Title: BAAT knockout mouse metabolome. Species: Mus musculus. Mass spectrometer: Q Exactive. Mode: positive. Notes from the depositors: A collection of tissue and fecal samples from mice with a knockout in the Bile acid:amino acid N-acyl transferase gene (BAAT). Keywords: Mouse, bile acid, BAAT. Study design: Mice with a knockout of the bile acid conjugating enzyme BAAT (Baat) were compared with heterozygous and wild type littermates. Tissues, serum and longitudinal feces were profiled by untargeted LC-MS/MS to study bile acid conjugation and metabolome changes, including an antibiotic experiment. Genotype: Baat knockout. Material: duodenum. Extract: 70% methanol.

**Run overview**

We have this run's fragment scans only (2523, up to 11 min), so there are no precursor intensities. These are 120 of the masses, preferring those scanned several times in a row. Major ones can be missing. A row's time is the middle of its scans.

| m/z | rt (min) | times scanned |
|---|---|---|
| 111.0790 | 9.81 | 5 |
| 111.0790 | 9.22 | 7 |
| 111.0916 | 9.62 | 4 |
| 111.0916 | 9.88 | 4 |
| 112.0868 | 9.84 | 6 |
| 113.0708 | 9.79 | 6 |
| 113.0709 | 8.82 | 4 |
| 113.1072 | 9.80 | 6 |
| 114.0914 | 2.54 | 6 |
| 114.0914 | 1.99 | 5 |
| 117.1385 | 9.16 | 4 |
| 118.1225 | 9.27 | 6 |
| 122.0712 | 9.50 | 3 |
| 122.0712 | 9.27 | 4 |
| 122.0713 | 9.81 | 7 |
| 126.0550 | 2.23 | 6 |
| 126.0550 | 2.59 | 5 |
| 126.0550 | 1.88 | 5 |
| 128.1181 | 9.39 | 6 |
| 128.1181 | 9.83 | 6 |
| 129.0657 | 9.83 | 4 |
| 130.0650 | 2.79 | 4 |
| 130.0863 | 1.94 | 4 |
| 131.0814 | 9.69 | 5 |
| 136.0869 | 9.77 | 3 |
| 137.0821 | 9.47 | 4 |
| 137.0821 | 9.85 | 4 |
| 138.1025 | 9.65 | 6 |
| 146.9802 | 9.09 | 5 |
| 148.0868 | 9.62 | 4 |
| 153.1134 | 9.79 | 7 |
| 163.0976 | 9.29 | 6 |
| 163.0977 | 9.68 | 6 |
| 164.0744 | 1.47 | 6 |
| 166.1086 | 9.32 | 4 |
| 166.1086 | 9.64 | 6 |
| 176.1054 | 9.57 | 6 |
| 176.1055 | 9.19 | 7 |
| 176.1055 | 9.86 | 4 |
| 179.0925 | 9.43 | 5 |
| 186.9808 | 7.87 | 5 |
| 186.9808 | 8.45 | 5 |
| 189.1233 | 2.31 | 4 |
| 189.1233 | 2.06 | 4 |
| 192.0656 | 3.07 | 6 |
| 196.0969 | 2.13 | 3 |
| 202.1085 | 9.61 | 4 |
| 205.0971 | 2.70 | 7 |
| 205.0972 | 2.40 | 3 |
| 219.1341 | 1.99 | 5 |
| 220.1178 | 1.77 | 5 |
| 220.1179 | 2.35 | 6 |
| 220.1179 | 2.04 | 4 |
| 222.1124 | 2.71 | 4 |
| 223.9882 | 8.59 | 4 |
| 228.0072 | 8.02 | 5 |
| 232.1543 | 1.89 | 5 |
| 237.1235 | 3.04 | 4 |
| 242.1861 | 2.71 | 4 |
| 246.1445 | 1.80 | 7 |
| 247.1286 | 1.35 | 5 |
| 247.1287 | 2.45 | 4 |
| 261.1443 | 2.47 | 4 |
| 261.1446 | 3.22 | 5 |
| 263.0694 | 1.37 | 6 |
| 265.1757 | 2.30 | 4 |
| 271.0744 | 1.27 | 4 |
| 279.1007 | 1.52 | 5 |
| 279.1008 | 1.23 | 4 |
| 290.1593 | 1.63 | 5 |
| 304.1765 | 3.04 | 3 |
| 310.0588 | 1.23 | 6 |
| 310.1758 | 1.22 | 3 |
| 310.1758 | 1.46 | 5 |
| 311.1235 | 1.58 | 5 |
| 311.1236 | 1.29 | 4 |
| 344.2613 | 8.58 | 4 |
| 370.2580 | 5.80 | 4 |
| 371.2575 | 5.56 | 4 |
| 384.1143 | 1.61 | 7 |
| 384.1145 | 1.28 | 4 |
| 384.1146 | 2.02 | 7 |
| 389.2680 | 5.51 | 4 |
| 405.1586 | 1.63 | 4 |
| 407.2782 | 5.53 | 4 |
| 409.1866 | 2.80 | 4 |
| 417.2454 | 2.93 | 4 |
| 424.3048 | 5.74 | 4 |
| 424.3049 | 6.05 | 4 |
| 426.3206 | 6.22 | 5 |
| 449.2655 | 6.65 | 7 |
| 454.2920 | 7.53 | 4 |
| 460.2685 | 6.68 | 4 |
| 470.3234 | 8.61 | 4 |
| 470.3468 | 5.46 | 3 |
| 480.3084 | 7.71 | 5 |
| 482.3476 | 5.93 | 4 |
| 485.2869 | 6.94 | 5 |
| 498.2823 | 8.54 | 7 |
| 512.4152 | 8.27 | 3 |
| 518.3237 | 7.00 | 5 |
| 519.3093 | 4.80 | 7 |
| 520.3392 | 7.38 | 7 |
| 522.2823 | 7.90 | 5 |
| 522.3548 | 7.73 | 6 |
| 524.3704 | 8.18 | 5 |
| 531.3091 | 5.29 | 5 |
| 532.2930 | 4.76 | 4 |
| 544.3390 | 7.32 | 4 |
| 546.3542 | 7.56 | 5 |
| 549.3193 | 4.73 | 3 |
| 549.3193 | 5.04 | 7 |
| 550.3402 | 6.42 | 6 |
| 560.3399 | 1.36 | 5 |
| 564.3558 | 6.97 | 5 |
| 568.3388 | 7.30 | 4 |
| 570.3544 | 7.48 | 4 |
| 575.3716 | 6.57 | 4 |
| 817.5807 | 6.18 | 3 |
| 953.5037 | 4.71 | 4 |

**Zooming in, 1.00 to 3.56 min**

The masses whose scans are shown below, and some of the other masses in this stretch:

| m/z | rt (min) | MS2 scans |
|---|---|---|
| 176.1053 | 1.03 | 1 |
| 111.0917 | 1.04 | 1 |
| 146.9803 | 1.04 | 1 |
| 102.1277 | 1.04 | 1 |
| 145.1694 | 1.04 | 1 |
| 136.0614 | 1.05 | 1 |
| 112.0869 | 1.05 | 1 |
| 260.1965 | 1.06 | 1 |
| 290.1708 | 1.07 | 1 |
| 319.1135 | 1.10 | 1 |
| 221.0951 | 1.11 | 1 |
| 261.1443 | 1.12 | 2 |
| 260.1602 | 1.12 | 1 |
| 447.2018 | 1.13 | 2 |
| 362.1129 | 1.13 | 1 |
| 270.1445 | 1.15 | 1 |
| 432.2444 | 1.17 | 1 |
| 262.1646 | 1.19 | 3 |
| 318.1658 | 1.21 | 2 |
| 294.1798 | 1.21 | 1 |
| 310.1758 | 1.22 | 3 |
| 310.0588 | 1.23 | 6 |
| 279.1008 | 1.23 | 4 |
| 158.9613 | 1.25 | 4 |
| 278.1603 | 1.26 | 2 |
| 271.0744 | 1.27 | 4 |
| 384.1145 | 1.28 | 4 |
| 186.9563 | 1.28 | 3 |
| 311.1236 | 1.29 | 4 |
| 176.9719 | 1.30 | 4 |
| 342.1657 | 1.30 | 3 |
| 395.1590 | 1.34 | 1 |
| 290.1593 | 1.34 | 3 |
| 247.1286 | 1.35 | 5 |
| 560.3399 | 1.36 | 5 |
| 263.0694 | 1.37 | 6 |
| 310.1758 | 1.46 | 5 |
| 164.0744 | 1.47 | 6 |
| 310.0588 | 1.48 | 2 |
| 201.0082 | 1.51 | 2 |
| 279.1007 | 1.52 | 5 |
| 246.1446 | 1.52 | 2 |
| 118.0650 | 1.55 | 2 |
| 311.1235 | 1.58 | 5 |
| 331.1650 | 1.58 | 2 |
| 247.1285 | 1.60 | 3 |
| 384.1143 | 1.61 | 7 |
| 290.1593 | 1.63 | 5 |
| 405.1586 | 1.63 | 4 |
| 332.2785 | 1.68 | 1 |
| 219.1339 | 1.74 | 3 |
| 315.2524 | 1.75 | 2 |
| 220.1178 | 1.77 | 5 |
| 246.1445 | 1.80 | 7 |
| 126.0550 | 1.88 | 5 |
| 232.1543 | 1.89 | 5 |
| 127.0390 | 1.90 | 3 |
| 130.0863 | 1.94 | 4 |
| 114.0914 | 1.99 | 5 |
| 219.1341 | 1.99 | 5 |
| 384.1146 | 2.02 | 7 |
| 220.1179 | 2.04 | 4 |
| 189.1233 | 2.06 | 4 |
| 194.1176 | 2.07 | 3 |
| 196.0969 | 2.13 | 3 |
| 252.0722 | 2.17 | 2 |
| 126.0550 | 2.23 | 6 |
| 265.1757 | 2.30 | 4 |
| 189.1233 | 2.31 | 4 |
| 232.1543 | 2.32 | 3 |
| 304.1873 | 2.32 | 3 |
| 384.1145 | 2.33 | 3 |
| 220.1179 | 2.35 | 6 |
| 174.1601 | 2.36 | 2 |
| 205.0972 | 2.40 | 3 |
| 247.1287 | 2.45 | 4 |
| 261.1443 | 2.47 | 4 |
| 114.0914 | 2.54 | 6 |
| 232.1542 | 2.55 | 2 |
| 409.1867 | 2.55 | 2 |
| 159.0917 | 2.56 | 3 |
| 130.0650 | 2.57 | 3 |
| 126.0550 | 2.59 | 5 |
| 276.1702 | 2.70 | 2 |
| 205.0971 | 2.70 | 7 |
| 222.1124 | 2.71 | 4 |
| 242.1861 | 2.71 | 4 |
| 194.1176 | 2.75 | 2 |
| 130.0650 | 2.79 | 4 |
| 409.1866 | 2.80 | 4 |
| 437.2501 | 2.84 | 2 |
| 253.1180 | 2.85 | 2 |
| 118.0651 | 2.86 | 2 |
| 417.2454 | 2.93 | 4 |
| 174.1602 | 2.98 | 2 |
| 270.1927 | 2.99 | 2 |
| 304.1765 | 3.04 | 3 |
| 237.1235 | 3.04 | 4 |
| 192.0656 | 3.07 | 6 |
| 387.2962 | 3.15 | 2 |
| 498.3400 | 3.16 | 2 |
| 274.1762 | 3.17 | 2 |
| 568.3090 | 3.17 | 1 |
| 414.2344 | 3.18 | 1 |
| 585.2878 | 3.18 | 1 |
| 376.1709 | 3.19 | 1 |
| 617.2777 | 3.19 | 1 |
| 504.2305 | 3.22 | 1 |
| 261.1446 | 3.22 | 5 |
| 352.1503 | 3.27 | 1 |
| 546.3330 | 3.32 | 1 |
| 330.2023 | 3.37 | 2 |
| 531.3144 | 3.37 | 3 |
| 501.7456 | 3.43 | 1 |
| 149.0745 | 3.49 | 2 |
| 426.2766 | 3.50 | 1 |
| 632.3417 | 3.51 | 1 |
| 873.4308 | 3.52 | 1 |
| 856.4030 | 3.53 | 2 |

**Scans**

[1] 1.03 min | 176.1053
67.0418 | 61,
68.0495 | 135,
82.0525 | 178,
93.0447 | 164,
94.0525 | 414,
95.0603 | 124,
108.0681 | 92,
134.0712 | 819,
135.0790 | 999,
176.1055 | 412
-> Low-mass fragments fit 134.0712 C7H8N3+, 68.0495 C4H6N+.

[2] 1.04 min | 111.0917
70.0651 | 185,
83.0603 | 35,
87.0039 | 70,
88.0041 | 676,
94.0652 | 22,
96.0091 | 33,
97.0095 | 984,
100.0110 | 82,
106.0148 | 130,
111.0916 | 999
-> Composition C6H11N2+; not identified further. A better scan would help confirm this. Much of the strong signal is not assigned to this ion.

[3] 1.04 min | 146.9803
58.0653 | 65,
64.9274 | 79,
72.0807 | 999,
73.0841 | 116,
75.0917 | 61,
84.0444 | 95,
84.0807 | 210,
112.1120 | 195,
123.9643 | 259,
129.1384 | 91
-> Reads as inorganic or metal-containing ion. A better scan would help confirm this. Confidence 0.78.

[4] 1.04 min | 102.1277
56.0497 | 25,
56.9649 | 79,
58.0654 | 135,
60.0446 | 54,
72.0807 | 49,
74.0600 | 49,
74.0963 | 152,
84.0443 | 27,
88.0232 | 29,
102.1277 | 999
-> Losses from the precursor: C2H4 to 74.0963. Tentatively Triethylamine, CCN(CC)CC (C6H15N, [M+H]+). Confidence 0.70. Class: Organonitrogen compounds.
Possible structures for C6H15N [M+H]+ (probability):
- 0.70 Triethylamine, CCN(CC)CC
- 0.30 none of these

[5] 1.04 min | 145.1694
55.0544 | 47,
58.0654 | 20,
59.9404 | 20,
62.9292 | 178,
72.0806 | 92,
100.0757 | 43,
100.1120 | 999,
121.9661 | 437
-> Losses from the precursor: C2H7N to 100.1120. Tentative composition C8H21N2+. Confidence 0.71.
Possible structures for C8H20N2 [M+H]+ (probability):
- 0.10 1-N,1-N,3-N,3-N-tetramethylbutane-1,3-diamine, CC(CCN(C)C)N(C)C
- 0.07 N',N'-dimethylhexane-1,6-diamine, CN(C)CCCCCCN
- 0.04 N,N'-diethylbutane-1,4-diamine, CCNCCCCNCC
- 0.79 none of these

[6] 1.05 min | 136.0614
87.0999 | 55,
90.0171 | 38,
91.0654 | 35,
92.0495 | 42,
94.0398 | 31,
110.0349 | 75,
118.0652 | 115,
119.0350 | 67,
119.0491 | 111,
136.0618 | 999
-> Losses from the precursor: NH3 to 119.0350. Composition C5H6N5+; not identified further.

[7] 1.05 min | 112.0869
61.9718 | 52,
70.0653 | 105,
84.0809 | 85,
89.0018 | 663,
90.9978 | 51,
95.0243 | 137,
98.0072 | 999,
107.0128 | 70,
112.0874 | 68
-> Likely formula C5H9N3 ([M+H]+, ion C5H10N3+). Much of the strong signal is not assigned to this ion.

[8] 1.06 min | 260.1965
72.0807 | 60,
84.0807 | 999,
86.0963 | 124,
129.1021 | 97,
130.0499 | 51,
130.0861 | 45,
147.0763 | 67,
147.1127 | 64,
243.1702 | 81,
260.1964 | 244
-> Tentatively H-Lys-Leu-OH, CC(C)CC(NC(=O)C(N)CCCCN)C(=O)O or a related isomer (C12H25N3O3, [M+H]+). Confidence 0.57.

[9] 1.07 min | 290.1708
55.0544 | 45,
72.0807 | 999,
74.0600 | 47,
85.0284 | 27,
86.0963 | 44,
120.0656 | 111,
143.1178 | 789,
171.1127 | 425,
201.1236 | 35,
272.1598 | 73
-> Tentatively Val-Ala-Thr, CC(NC(=O)C(N)C(C)C)C(=O)NC(C(=O)O)C(C)O or a related isomer (C12H23N3O5, [M+H]+). Confidence 0.58.

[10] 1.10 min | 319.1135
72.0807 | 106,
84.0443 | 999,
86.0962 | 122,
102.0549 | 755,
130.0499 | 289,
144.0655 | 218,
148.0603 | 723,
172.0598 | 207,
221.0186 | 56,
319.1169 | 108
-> Tentatively CC(=O)NC(CCC(=O)O)C(=O)NC(CCC(=O)O)C(=O)O or a related isomer (C12H18N2O8, [M+H]+). Confidence 0.68.

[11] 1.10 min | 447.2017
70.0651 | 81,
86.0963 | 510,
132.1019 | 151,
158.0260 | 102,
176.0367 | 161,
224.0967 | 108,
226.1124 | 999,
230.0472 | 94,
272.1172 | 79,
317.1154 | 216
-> Low-mass fragments fit 132.1019 C6H14NO2+, 86.0963 C5H12N+, 70.0651 C4H8N+. Possible markers: 86.0963 (leucine or isoleucine immonium).

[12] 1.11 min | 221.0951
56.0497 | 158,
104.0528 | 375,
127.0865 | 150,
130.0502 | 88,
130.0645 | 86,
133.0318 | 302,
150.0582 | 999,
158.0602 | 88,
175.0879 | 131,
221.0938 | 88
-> [M+H]+ of C8H16N2O3S; probably Alanyl-methionine, CSCCC(NC(=O)C(C)N)C(=O)O or a near isomer. Confidence 0.73. Class: Carboxylic acids and derivatives.

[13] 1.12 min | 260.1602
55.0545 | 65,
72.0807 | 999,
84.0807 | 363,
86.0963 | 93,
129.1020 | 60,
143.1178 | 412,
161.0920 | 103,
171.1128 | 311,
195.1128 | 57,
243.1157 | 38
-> Tentatively Val-Ala-Ala, CC(NC(=O)C(C)NC(=O)C(N)C(C)C)C(=O)O or a related isomer (C11H21N3O4, [M+H]+). Confidence 0.70. Class: Polypeptides.

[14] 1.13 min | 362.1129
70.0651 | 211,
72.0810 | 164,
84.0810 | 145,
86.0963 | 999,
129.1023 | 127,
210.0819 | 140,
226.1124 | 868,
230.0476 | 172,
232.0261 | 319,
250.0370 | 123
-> Probably not a sample metabolite as such: iron adduct ion, FeC13H26N2O6+. Confidence 0.56.

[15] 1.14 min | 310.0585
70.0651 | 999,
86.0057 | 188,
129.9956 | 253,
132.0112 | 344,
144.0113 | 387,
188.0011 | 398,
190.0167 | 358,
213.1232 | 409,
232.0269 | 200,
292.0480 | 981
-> Losses from the precursor: H2O to 292.0480, C6H12O6 to 129.9956. Likely formula C10H15NO8S ([M+H]+, ion C10H16NO8S+). A better scan would help confirm this. Confidence 0.86.

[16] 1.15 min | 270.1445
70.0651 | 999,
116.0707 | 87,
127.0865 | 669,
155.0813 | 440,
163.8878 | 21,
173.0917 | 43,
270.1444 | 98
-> [M+H]+ of C12H19N3O4; probably Gly-Pro-Pro, NCC(=O)N1CCCC1C(=O)N1CCCC1C(=O)O or a near isomer. Confidence 0.81.

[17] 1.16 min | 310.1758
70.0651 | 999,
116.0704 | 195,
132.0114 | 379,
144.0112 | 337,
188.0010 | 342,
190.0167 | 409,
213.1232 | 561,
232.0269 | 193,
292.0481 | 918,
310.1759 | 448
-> [M+H]+ of C15H23N3O4; probably Pro-Pro-Pro, O=C(O)C1CCCN1C(=O)C1CCCN1C(=O)C1CCCN1 or a near isomer. Much of the strong signal is not assigned to this ion.

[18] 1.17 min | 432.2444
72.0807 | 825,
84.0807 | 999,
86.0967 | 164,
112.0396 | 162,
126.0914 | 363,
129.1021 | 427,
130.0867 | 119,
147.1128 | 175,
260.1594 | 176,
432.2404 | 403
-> Tentative composition C18H34N5O7+. Confidence 0.66. Class: Polypeptides.

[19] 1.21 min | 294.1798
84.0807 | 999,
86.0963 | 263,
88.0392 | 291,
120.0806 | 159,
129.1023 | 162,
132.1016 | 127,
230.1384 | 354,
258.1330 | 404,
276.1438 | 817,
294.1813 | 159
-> Likely formula C15H23N3O3 ([M+H]+, ion C15H24N3O3+). Confidence 0.88.
Possible structures for C15H23N3O3 [M+H]+ (probability):
- 0.47 Lysylphenylalanine, NCCCCC(N)C(=O)NC(Cc1ccccc1)C(=O)O
- 0.06 phenylalanyllysine, NCCCCC(NC(=O)C(N)Cc1ccccc1)C(=O)O
- 0.47 none of these

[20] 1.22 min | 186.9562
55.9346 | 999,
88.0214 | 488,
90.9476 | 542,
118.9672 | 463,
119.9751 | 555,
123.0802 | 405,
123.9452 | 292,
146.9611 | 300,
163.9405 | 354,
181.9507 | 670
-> Reads as inorganic or metal-containing ion. Confidence 0.80.

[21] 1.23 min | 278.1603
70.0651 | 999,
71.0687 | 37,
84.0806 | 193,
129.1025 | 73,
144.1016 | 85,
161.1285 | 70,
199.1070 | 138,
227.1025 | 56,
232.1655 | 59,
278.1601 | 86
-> Likely formula C12H23NO6 ([M+H]+, ion C12H24NO6+). Confidence 0.87. Class: Carboxylic acids and derivatives. A better scan would help confirm this.

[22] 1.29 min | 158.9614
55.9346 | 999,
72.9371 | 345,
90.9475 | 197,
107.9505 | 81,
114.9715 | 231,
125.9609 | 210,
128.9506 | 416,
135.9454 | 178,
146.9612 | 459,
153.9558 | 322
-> Reads as salt cluster ion. Confidence 0.80.

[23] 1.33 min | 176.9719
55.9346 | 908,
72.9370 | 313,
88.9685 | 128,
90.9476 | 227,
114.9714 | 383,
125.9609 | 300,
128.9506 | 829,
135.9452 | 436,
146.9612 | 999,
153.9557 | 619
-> Reads as inorganic or metal-containing ion. Confidence 0.80.

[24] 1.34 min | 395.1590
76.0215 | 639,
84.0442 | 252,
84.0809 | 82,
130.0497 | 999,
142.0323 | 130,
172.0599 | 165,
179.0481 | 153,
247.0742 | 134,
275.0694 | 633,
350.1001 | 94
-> Low-mass fragments fit 130.0497 C5H8NO3+, 84.0809 C5H10N+, 84.0442 C4H6NO+. Possible markers: 84.0442 (glutamate or glutamine fragment). Ranked ion formulas (unconfirmed): C14H27N4O7S+, score 0.26.

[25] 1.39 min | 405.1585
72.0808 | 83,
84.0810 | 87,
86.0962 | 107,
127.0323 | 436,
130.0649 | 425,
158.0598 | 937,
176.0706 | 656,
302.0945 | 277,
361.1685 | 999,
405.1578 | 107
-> Losses from the precursor: CO2 to 361.1685. Low-mass fragments fit 130.0649 C9H8N+, 86.0962 C5H12N+, 84.0810 C5H10N+, 72.0808 C4H10N+. Possible markers: 130.0649 (indole methylene). Ranked ion formulas (unconfirmed): C19H25N4O4S+, score 0.70. The first would be C19H24N4O4S as [M+H]+.

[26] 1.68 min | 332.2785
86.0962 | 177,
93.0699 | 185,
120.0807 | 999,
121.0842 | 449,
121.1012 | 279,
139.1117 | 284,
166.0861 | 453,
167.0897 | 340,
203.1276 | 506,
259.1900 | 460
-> Composition C18H38NO4+; not identified further. Confidence 0.98.

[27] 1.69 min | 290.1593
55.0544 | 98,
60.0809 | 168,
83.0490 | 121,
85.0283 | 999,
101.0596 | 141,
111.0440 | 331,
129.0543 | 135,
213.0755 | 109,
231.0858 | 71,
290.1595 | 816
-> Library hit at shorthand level: CAR 6:1;O2 | C13H23NO6 | [M+H]+. Class: acylcarnitine.

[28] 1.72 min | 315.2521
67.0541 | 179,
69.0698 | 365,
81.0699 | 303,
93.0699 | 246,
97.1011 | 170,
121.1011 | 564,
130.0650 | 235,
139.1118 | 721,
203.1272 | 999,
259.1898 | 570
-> Putatively Dibutyl sebacate (C18H34O4, [M+H]+): CCCCOC(=O)CCCCCCCCC(=O)OCCCC

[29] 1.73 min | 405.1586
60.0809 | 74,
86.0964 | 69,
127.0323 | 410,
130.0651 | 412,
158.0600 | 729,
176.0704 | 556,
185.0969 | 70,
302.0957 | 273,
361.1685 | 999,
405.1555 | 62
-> Losses from the precursor: CO2 to 361.1685. Low-mass fragments fit 130.0651 C9H8N+, 86.0964 C5H12N+, 60.0809 C3H10N+. Possible markers: 130.0651 (indole methylene).

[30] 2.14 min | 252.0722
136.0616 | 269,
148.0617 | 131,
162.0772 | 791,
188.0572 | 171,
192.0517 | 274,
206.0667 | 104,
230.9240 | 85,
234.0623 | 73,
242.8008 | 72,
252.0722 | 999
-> Composition C9H10N5O4+; not identified further. Confidence 1.00. Class: Carboxylic acids and derivatives.

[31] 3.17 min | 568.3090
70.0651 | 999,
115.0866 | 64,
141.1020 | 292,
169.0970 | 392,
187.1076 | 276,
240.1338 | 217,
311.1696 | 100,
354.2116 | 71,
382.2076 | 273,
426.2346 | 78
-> Likely formula C25H41N7O8 ([M+H]+, ion C25H42N7O8+). Confidence 0.94.
Possible structures for C25H41N7O8 [M+H]+ (probability):
- 0.22 CC(N)C(=O)NC(C)C(=O)N1CCCC1C(=O)NC(C)C(=O)NC(C)C(=O)N1CCCC1C(=O)NC(C)C(=O)O (in silico)
- 0.78 none of these

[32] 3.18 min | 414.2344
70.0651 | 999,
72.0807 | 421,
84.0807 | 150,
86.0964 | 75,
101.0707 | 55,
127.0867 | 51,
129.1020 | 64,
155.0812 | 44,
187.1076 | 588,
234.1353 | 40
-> Composition C18H32N5O6+; not identified further. Confidence 1.00. Class: Polypeptides. Possibly formed in the source.

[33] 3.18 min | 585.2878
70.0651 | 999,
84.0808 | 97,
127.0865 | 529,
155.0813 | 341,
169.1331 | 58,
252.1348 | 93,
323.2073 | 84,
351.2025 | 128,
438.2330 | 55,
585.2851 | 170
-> Likely formula C25H40N6O10 ([M+H]+, ion C25H41N6O10+). Confidence 0.96. Class: Polypeptides.
Possible structures for C25H40N6O10 [M+H]+ (probability):
- 0.21 CC(C)C(NC(=O)C1CCCN1C(=O)C1CCCN1C(=O)CN)C(=O)NC(CO)C(=O)NC(CCC(=O)O)C(=O)O (in silico)
- 0.79 none of these

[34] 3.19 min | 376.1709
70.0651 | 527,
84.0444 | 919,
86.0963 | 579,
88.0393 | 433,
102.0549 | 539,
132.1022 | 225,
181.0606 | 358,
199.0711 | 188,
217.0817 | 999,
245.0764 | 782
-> Likely formula C15H25N3O8 ([M+H]+, ion C15H26N3O8+). Confidence 0.97. Class: Polypeptides.
Possible structures for C15H25N3O8 [M+H]+ (probability):
- 0.10 Asp-Glu-Leu, CC(C)CC(NC(=O)C(CCC(=O)O)NC(=O)C(N)CC(=O)O)C(=O)O
- 0.07 Asp-Glu-Ile, CCC(C)C(NC(=O)C(CCC(=O)O)NC(=O)C(N)CC(=O)O)C(=O)O
- 0.04 Glu-Asp-Ile, CCC(C)C(NC(=O)C(CC(=O)O)NC(=O)C(N)CCC(=O)O)C(=O)O
- 0.79 none of these

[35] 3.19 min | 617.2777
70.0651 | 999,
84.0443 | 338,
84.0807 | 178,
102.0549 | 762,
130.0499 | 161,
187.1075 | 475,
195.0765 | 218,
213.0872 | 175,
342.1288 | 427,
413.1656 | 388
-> Likely formula C25H40N6O12 ([M+H]+, ion C25H41N6O12+). Confidence 0.96. Class: Polypeptides.
Possible structures for C25H40N6O12 [M+H]+ (probability):
- 0.12 CC(=O)NC(CO)C(=O)NC(CCC(=O)O)C(=O)NC(C(=O)NC(C)C(=O)N1CCCC1C(=O)NC(C)C(=O)O)C(C)O (in silico)
- 0.88 none of these

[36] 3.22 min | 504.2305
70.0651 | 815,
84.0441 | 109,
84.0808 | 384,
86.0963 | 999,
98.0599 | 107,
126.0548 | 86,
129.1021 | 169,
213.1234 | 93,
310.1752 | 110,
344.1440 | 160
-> Likely formula C20H33N5O10 ([M+H]+, ion C20H34N5O10+). Confidence 0.92.

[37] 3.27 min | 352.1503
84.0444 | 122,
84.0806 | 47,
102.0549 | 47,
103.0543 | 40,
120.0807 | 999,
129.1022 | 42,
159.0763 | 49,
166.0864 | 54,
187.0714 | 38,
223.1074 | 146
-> Likely formula C16H21N3O6 ([M+H]+, ion C16H22N3O6+). Confidence 0.96. Class: Carboxylic acids and derivatives.
Possible structures for C16H21N3O6 [M+H]+ (probability):
- 0.20 NC(CCC(=O)NC(Cc1ccccc1)C(=O)NCC(=O)O)C(=O)O (in silico)
- 0.04 Glu-Phe-Gly, NC(CCC(=O)O)C(=O)NC(Cc1ccccc1)C(=O)NCC(=O)O
- 0.03 Gly-Phe-Glu, NCC(=O)NC(Cc1ccccc1)C(=O)NC(CCC(=O)O)C(=O)O
- 0.73 none of these

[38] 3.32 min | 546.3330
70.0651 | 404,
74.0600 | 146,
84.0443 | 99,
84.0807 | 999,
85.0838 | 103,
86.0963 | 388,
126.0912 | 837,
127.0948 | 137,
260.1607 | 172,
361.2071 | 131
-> Low-mass fragments fit 126.0912 C7H12NO+, 86.0963 C5H12N+, 84.0807 C5H10N+, 74.0600 C3H8NO+, 70.0651 C4H8N+. Possible markers: 86.0963 (leucine or isoleucine immonium), 84.0807 (lysine or pipecolate immonium), 70.0651 (proline immonium). Ranked ion formulas (unconfirmed): C33H44N3O4+, score 0.10.

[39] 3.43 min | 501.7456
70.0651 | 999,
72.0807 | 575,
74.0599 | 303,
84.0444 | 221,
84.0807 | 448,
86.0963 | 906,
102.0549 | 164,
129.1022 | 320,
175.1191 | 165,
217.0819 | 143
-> Low-mass fragments fit 129.1022 C6H13N2O+, 86.0963 C5H12N+, 84.0807 C5H10N+, 72.0807 C4H10N+, 70.0651 C4H8N+. Possible markers: 86.0963 (leucine or isoleucine immonium), 84.0807 (lysine or pipecolate immonium), 70.0651 (proline immonium).

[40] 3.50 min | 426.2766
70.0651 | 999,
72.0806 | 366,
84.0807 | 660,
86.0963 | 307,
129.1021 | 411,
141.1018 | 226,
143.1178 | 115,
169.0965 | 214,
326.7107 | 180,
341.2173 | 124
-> Low-mass fragments fit 129.1021 C6H13N2O+, 86.0963 C5H12N+, 84.0807 C5H10N+, 72.0806 C4H10N+, 70.0651 C4H8N+. Possible markers: 86.0963 (leucine or isoleucine immonium), 84.0807 (lysine or pipecolate immonium), 70.0651 (proline immonium).

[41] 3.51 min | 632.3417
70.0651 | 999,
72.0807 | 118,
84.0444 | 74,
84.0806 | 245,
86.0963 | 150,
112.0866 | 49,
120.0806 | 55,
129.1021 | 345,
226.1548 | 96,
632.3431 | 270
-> Tentative composition C30H46N7O8+. Confidence 0.90.

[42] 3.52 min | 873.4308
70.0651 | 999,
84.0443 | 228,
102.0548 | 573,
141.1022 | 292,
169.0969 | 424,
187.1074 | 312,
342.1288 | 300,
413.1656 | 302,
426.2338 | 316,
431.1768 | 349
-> Low-mass fragments fit 169.0969 C8H13N2O2+, 141.1022 C7H13N2O+, 102.0548 C4H8NO2+, 84.0443 C4H6NO+, 70.0651 C4H8N+. Possible markers: 84.0443 (glutamate or glutamine fragment), 70.0651 (proline immonium).

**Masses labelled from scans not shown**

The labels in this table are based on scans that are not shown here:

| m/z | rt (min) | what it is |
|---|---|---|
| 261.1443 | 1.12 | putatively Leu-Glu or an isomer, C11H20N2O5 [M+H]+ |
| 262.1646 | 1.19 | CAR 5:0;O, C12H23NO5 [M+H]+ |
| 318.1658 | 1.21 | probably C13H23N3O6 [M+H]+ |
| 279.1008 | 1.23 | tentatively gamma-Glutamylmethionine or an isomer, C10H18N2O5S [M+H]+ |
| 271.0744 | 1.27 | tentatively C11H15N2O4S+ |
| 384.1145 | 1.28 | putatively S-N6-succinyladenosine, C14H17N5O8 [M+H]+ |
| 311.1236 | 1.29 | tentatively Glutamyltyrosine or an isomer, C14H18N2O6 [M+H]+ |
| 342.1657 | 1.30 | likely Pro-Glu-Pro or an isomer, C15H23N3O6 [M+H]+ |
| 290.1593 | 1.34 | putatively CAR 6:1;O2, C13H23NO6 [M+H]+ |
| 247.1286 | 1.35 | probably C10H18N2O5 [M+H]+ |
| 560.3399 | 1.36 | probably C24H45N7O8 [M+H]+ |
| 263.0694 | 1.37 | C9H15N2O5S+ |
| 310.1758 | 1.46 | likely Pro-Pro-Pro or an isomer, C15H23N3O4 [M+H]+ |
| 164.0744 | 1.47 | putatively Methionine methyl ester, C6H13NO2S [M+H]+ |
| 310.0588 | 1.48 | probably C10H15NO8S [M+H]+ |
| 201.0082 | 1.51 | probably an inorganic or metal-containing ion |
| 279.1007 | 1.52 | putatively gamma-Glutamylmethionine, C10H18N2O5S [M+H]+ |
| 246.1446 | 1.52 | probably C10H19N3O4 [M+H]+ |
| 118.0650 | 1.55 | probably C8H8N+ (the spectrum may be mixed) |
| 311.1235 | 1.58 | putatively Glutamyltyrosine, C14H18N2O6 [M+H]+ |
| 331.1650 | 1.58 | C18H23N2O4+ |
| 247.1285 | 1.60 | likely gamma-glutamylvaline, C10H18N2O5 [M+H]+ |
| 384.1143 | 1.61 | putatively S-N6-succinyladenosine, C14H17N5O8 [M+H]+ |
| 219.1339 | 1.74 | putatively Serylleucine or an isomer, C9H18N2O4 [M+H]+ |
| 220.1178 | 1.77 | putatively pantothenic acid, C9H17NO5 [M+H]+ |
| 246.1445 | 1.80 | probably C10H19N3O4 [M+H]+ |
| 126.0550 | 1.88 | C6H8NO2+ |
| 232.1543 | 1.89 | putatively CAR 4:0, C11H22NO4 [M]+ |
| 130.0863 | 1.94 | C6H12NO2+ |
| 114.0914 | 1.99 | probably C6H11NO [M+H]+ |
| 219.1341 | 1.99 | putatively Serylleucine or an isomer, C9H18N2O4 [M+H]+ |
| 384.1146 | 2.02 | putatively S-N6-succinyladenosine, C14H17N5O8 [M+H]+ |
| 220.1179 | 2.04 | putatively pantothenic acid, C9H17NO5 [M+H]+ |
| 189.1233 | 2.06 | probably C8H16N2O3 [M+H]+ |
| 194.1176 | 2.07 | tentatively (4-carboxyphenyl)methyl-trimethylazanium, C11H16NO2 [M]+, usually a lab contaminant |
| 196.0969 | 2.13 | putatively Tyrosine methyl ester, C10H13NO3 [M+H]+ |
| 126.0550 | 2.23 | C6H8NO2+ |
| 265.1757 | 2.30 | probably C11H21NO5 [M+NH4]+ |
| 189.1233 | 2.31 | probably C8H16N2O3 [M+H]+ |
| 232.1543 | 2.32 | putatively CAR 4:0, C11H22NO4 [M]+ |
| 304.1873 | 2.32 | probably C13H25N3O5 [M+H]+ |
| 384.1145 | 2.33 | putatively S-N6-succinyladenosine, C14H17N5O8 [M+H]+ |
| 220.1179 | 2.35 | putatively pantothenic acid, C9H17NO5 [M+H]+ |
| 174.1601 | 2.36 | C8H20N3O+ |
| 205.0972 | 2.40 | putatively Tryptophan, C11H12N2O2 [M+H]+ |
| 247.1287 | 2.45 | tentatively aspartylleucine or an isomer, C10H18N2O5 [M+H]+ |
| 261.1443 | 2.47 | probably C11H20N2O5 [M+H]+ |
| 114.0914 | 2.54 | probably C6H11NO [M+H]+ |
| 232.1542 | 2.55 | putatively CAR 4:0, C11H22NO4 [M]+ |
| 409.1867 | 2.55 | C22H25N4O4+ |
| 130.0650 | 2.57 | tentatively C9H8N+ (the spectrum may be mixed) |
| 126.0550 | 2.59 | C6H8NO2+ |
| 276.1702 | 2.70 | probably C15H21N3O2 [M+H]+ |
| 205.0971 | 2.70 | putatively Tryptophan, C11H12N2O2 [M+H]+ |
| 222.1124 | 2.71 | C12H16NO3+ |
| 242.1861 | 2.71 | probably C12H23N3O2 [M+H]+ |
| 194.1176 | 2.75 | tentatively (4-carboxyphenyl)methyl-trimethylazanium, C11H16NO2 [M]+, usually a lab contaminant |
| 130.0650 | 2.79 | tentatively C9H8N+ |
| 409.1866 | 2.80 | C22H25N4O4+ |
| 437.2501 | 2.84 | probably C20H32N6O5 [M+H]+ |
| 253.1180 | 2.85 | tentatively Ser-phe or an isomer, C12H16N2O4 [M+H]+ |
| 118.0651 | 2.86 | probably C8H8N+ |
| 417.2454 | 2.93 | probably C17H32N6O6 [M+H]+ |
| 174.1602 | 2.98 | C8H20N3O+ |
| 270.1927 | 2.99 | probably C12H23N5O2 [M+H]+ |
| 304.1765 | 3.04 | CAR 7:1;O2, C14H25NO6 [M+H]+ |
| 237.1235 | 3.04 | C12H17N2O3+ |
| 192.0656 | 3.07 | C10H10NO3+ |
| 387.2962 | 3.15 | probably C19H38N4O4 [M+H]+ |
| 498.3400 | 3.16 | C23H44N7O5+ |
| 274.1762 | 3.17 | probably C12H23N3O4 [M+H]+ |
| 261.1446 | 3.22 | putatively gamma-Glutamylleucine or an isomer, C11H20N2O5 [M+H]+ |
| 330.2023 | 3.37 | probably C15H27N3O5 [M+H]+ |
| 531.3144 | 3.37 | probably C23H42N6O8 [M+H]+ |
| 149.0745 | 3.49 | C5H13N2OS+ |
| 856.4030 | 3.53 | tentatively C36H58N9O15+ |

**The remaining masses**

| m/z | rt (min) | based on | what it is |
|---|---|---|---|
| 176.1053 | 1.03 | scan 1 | unassigned |
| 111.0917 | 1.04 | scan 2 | probably C6H11N2+ (the spectrum may be mixed) |
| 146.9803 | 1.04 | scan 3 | probably an inorganic or metal-containing ion |
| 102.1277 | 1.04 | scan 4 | tentatively Triethylamine, C6H15N [M+H]+, usually a lab contaminant |
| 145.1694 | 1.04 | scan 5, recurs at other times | tentatively C8H21N2+ (perhaps background, or a peak's tail) |
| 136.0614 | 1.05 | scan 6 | probably C5H6N5+ |
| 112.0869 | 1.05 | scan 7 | probably C5H9N3 [M+H]+ (the spectrum may be mixed) |
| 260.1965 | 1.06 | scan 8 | tentatively H-Lys-Leu-OH or an isomer, C12H25N3O3 [M+H]+ |
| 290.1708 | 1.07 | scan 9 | tentatively Val-Ala-Thr or an isomer, C12H23N3O5 [M+H]+ |
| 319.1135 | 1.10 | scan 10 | tentatively CC(=O)NC(CCC(=O)O)C(=O)NC(CCC(=O)O)C(=O)O or an isomer, C12H18N2O8 [M+H]+ |
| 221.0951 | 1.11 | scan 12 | likely Alanyl-methionine or an isomer, C8H16N2O3S [M+H]+ |
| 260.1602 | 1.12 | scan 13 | tentatively Val-Ala-Ala or an isomer, C11H21N3O4 [M+H]+ |
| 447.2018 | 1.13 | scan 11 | unassigned |
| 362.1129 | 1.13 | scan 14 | probably an iron adduct ion |
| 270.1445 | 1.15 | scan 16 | likely Gly-Pro-Pro or an isomer, C12H19N3O4 [M+H]+ |
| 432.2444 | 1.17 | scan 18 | tentatively C18H34N5O7+ |
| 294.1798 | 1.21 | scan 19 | probably C15H23N3O3 [M+H]+ |
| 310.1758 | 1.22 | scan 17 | likely Pro-Pro-Pro or an isomer, C15H23N3O4 [M+H]+ (the spectrum may be mixed) |
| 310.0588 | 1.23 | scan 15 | probably C10H15NO8S [M+H]+ |
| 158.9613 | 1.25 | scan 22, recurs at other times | probably a salt cluster ion (perhaps background, or a peak's tail) |
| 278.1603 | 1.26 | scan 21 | probably C12H23NO6 [M+H]+ |
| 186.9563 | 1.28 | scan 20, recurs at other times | probably an inorganic or metal-containing ion (perhaps background, or a peak's tail) |
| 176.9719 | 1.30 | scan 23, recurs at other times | probably an inorganic or metal-containing ion (perhaps background, or a peak's tail) |
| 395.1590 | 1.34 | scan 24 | unassigned |
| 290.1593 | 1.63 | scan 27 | putatively CAR 6:1;O2, C13H23NO6 [M+H]+ |
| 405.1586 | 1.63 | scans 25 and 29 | unassigned |
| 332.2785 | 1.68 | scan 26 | C18H38NO4+ |
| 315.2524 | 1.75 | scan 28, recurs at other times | putatively Dibutyl sebacate, C18H34O4 [M+H]+, usually a lab contaminant (perhaps background, or a peak's tail) |
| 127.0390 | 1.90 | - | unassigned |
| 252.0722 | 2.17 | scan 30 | C9H10N5O4+ |
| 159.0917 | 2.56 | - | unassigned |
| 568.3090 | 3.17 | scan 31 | probably C25H41N7O8 [M+H]+ |
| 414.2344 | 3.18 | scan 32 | C18H32N5O6+ |
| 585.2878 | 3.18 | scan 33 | probably C25H40N6O10 [M+H]+ |
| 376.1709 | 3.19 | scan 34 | probably C15H25N3O8 [M+H]+ |
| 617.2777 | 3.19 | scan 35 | probably C25H40N6O12 [M+H]+ |
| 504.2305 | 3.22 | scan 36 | probably C20H33N5O10 [M+H]+ |
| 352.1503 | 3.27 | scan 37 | probably C16H21N3O6 [M+H]+ |
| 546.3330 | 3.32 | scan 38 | unassigned |
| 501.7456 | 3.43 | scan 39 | unassigned |
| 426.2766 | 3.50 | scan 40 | unassigned |
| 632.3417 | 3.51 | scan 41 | tentatively C30H46N7O8+ |
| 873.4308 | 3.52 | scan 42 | unassigned |